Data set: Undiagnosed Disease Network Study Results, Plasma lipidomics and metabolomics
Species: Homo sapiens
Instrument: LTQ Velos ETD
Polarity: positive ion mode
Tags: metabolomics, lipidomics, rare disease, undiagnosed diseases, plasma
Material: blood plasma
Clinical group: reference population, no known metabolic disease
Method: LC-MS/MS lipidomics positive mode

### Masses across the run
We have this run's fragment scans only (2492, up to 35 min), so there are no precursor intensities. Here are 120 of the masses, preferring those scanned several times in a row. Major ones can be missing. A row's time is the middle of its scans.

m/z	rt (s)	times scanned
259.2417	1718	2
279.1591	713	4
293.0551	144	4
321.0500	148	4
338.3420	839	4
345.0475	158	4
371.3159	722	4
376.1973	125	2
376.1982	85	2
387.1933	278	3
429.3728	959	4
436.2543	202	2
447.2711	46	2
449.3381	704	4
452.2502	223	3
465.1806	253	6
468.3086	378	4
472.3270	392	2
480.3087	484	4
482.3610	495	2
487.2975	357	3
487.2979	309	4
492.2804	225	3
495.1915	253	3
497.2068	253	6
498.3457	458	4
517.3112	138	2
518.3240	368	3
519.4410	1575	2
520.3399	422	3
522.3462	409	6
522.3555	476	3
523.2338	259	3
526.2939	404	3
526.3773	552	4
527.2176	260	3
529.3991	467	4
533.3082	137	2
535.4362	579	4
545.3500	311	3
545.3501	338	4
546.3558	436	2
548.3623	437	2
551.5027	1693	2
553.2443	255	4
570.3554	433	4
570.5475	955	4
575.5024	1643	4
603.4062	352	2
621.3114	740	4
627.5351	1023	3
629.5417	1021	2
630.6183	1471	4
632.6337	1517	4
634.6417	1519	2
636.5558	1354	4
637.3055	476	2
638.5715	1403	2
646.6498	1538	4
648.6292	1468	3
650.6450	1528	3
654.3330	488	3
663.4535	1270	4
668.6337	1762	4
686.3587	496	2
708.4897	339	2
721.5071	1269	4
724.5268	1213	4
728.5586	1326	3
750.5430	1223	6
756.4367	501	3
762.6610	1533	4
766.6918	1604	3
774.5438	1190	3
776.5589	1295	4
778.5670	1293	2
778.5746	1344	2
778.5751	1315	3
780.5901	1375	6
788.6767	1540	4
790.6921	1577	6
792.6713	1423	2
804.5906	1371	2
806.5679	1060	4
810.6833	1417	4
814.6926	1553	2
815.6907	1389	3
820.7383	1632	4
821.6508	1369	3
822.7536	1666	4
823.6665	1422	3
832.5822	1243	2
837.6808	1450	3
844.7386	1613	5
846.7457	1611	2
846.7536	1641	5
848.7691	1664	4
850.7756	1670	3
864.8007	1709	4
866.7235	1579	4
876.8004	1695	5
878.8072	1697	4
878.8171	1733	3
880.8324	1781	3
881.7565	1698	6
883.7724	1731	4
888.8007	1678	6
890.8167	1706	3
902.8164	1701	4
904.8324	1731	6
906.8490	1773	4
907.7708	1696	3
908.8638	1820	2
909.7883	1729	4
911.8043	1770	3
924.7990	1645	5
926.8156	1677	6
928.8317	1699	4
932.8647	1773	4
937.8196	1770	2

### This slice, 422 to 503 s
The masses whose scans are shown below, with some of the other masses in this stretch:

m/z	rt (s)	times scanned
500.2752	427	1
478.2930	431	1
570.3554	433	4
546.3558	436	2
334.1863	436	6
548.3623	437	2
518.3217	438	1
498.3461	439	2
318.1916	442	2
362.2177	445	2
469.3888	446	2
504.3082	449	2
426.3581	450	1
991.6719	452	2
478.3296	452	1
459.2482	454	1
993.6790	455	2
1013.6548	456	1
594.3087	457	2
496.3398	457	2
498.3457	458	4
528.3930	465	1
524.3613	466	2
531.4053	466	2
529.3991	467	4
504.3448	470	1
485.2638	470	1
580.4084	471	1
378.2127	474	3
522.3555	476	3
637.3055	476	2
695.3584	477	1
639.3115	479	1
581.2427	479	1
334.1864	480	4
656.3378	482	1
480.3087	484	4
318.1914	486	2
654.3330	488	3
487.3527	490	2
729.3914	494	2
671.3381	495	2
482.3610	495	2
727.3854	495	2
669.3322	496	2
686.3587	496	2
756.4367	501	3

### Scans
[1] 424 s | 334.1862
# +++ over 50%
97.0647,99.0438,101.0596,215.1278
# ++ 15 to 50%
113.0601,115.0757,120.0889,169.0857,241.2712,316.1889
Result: C15H28NO7+; most likely C15H24O7 as [M+NH4]+. No structure assigned. A better scan would help confirm this.
Peaks:
97.0647 C6H9O+
99.0438 C5H7O2+
101.0596 C5H9O2+
113.0601 C6H9O2+
115.0757 C6H11O2+
169.0857 C9H13O3+
215.1278 C11H19O4+

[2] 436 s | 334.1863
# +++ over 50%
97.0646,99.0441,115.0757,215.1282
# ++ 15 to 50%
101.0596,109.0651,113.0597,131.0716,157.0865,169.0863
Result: C15H28NO7+; most likely C15H24O7 as [M+NH4]+. No structure assigned. A better scan would help confirm this.
Peaks:
97.0646 C6H9O+
99.0441 C5H7O2+
101.0596 C5H9O2+
109.0651 C7H9O+
113.0597 C6H9O2+
115.0757 C6H11O2+
157.0865 C8H13O3+
169.0863 C9H13O3+
215.1282 C11H19O4+

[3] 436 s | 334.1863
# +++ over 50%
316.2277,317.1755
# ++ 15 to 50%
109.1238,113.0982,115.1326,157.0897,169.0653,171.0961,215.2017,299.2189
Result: Ion formula C15H28NO7+; adduct and structure open. A better scan would help confirm this.

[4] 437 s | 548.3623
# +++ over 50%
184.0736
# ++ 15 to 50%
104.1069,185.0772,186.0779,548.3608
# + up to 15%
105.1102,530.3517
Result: Tentatively the lipid LPC 20:3 (C28H52NO7P, [M+H]+). The selected precursor is its M+2 isotope peak.

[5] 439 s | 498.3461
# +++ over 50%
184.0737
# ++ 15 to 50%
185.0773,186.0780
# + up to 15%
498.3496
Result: Best ion formula, uncertain: C24H51NO7P+. Class: Glycerophospholipids. The selected precursor is its M+2 isotope peak.

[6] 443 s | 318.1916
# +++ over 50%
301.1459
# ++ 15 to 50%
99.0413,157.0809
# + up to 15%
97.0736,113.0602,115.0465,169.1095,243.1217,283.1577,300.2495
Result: Ion formula C15H28NO6+; adduct and structure open. A better scan would help confirm this. Some main peaks are unassigned, so the spectrum may be mixed.

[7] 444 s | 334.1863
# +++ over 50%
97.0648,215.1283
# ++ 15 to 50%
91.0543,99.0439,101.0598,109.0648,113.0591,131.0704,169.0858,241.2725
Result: C15H28NO7+; most likely C15H24O7 as [M+NH4]+. No structure assigned. A better scan would help confirm this.
Peaks:
91.0543 C7H7+
97.0648 C6H9O+
99.0439 C5H7O2+
101.0598 C5H9O2+
109.0648 C7H9O+
113.0591 C6H9O2+
131.0704 C6H11O3+
169.0858 C9H13O3+
215.1283 C11H19O4+

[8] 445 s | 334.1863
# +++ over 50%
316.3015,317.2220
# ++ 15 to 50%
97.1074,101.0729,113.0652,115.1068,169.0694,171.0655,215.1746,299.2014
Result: Ion formula C15H28NO7+; adduct and structure open. A better scan would help confirm this.

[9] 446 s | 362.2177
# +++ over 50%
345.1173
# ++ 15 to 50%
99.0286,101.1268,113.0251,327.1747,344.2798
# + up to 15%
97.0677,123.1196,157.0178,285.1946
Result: Ion formula C17H32NO7+; adduct and structure open. A better scan would help confirm this.

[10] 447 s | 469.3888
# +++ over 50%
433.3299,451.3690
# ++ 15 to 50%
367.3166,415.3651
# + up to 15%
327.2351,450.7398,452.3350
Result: Best ion formula, uncertain: C28H53O5+. A better scan would help confirm this. Some main peaks are unassigned, so the spectrum may be mixed.

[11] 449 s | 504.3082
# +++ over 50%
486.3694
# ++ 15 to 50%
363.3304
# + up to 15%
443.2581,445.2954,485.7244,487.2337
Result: Ion formula C25H47NO7P+; adduct and structure open. A better scan would help confirm this. Some main peaks are unassigned, so the spectrum may be mixed.

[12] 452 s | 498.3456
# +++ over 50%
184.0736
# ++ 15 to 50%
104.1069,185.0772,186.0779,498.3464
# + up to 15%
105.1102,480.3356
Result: Best ion formula, uncertain: C24H51NO7P+. Class: Glycerophospholipids. The selected precursor is its M+2 isotope peak.

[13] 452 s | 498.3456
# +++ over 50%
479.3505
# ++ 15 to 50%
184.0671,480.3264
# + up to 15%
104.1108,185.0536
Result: Best ion formula, uncertain: C24H51NO7P+. The selected precursor is its M+2 isotope peak.

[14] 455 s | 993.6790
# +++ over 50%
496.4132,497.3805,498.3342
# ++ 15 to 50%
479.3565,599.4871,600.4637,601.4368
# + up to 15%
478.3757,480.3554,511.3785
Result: Best ion formula, uncertain: C48H101N2O14P2+. The selected precursor is its M+2 isotope peak.

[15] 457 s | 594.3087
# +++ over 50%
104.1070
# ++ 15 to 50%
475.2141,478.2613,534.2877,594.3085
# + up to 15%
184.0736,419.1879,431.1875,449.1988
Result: Neutral losses: C2H4O2 to 534.2877. Fragments with one fitting formula: 104.1070 C5H14NO+. Often a marker: 104.1070 (choline); isomers are possible.

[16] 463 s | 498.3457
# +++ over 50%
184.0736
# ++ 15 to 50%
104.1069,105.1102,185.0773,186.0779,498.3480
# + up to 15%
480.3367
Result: Best ion formula, uncertain: C24H51NO7P+. The selected precursor is its M+2 isotope peak.

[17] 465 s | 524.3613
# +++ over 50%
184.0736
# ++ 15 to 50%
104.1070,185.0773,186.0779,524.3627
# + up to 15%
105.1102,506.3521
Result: Ion formula C26H53NO7P+; adduct and structure open. Class: Glycerophospholipids. The selected precursor is its M+2 isotope peak.

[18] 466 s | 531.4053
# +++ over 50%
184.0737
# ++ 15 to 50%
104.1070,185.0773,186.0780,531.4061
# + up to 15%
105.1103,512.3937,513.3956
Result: Neutral losses: H2O to 513.3956. Fragments with one fitting formula: 104.1070 C5H14NO+. Often a marker: 104.1070 (choline); isomers are possible.

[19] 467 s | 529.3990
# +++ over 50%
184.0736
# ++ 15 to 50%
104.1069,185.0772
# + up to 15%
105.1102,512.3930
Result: Fragments with one fitting formula: 104.1069 C5H14NO+. Often a marker: 104.1069 (choline); isomers are possible. Candidate ion formulas, none certain: C25H58N2O7P+ 0.09.

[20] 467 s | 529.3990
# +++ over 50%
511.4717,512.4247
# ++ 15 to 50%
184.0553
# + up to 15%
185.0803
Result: Best ion formula, uncertain: C32H53N2O4+. A better scan would help confirm this. Some main peaks are unassigned, so the spectrum may be mixed.

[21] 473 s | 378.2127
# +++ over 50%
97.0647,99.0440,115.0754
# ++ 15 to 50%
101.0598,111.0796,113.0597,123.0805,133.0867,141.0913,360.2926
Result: Candidate ion formulas, none certain: C17H32NO8+ 0.50. Top candidate: [M+NH4]+ of C17H28O8. Assuming C17H32NO8+: assigned ions: 141.0913 C8H13O2+, 133.0867 C6H13O3+, 123.0805 C8H11O+, 115.0754 C6H11O2+, 113.0597 C6H9O2+, 111.0796 C7H11O+, 101.0598 C5H9O2+, 99.0440 C5H7O2+, 97.0647 C6H9O+.

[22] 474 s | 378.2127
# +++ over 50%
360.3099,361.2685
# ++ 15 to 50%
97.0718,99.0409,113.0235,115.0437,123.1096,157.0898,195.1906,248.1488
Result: Fragments with one fitting formula: 113.0235 C5H5O3+.

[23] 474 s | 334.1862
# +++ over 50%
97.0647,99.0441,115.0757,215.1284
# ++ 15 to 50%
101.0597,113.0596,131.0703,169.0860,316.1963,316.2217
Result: C15H28NO7+; most likely C15H24O7 as [M+NH4]+. No structure assigned. A better scan would help confirm this.
Peaks:
97.0647 C6H9O+
99.0441 C5H7O2+
101.0597 C5H9O2+
113.0596 C6H9O2+
115.0757 C6H11O2+
131.0703 C6H11O3+
169.0860 C9H13O3+
215.1284 C11H19O4+

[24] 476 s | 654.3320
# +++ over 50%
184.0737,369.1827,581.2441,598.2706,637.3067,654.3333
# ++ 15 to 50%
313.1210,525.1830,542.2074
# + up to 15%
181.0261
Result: Best ion formula, uncertain: C33H54NO8P2+. A better scan would help confirm this.
Peaks:
181.0261 C5H10O5P+
184.0737 C5H15NO4P+
313.1210 C15H22O5P+
369.1827 C19H30O5P+
525.1830 C25H35O8P2+
542.2074 C25H38NO8P2+
581.2441 C29H43O8P2+
598.2706 C29H46NO8P2+
637.3067 C33H51O8P2+
654.3333 precursor

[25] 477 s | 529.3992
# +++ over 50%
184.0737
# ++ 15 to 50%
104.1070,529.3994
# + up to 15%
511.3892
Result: Fragments with one fitting formula: 104.1070 C5H14NO+. Often a marker: 104.1070 (choline); isomers are possible. Candidate ion formulas, none certain: C25H58N2O7P+ 0.23.

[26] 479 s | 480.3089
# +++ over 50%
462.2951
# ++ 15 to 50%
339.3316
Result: Best ion formula, uncertain: C23H47NO7P+. A better scan would help confirm this.

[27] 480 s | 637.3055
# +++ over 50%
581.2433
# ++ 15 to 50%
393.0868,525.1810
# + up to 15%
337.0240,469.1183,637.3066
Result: Best ion formula, uncertain: C33H51O8P2+. Another ion of the same compound would help confirm this.
Peaks:
337.0240 C11H15O8P2+
393.0868 C15H23O8P2+
469.1183 C21H27O8P2+
525.1810 C25H35O8P2+
581.2433 C29H43O8P2+
637.3066 precursor

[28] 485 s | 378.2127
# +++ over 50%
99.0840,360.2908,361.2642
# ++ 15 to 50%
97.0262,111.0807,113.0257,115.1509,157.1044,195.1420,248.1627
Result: Fragments with one fitting formula: 111.0807 C7H11O+.

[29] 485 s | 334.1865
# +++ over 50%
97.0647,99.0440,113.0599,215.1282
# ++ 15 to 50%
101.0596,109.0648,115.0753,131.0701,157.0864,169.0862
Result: C15H28NO7+; most likely C15H24O7 as [M+NH4]+. No structure assigned. A better scan would help confirm this.
Peaks:
97.0647 C6H9O+
99.0440 C5H7O2+
101.0596 C5H9O2+
109.0648 C7H9O+
113.0599 C6H9O2+
115.0753 C6H11O2+
131.0701 C6H11O3+
157.0864 C8H13O3+
169.0862 C9H13O3+
215.1282 C11H19O4+

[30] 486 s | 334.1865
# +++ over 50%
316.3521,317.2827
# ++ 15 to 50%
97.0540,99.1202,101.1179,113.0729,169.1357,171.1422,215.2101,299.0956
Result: Best ion formula, uncertain: C15H28NO7+. A better scan would help confirm this.

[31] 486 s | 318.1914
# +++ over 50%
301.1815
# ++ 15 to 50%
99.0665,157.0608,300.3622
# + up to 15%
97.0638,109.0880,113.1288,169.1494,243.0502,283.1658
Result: Ion formula C15H28NO6+; adduct and structure open. A better scan would help confirm this. Some main peaks are unassigned, so the spectrum may be mixed.

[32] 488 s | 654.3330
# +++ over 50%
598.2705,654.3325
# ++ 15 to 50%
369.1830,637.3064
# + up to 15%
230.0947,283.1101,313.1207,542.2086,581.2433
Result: Best ion formula, uncertain: C33H54NO8P2+. A better scan would help confirm this.
Peaks:
230.0947 C10H17NO3P+
283.1101 C14H20O4P+
313.1207 C15H22O5P+
369.1830 C19H30O5P+
542.2086 C25H38NO8P2+
581.2433 C29H43O8P2+
598.2705 C29H46NO8P2+
637.3064 C33H51O8P2+
654.3325 precursor

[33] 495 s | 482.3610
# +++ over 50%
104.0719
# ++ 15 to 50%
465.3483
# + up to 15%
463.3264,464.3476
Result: Ion formula C24H53NO6P+; adduct and structure open. A better scan would help confirm this.

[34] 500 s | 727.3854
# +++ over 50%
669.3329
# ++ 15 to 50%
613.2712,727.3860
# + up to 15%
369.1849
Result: Candidate ion formulas, none certain: C32H59N2O16+ 0.10.

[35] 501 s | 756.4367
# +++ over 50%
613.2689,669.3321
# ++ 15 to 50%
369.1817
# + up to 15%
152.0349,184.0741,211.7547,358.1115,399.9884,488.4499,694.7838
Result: Candidate ion formulas, none certain: C39H68NO9P2+ 0.15.

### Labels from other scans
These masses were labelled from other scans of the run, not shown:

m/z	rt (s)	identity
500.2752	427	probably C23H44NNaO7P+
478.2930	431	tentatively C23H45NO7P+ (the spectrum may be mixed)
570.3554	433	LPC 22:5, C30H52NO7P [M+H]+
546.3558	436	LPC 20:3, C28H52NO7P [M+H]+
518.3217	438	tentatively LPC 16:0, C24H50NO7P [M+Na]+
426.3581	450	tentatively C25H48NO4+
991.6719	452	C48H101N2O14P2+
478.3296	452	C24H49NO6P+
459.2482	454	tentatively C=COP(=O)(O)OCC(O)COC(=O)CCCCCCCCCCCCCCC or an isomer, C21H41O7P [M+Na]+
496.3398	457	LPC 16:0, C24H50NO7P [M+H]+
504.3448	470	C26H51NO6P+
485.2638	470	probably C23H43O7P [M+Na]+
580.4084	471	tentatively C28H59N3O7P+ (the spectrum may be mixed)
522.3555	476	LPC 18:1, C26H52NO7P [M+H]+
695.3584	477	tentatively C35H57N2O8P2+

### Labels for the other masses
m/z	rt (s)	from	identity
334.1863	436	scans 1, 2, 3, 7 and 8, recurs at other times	probably C15H24O7 [M+NH4]+ (perhaps background, or a peak's tail)
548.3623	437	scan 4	perhaps an isotope peak of C28H53NO7P+
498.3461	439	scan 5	perhaps an isotope peak of C24H51NO7P+
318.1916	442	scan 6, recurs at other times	probably C15H28NO6+ (the spectrum may be mixed) (perhaps background, or a peak's tail)
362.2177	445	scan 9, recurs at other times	probably C17H32NO7+ (perhaps background, or a peak's tail)
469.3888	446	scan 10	tentatively C28H53O5+ (the spectrum may be mixed)
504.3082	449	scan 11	probably C25H47NO7P+ (the spectrum may be mixed)
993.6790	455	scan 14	perhaps an isotope peak of C48H101N2O14P2+
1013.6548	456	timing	probably [2M+Na]+ of the molecule that gives 496.3398 (LPC 16:0)
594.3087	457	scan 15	unlabelled
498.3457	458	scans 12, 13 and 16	perhaps an isotope peak of C24H51NO7P+
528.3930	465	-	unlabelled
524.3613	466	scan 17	perhaps an isotope peak of C26H53NO7P+
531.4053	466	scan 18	unlabelled
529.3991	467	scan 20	tentatively C32H53N2O4+ (the spectrum may be mixed)
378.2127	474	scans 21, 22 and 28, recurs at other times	unlabelled (perhaps background, or a peak's tail)
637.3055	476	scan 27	tentatively C33H51O8P2+
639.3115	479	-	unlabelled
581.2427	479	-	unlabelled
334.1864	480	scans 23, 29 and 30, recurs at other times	probably C15H24O7 [M+NH4]+ (perhaps background, or a peak's tail)
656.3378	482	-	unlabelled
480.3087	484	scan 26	tentatively C23H47NO7P+
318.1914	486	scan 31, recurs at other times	probably C15H28NO6+ (the spectrum may be mixed) (perhaps background, or a peak's tail)
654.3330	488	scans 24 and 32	tentatively C33H54NO8P2+
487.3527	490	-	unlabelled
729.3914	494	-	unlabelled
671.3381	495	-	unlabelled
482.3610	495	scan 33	probably C24H53NO6P+
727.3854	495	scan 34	unlabelled
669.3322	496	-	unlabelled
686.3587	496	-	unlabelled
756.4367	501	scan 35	unlabelled

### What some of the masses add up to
- At 457 s, 2 masses probably come from one molecule, LPC 16:0 (C24H50NO7P): 496.3398 [M+H]+ and 1013.6548 [2M+Na]+.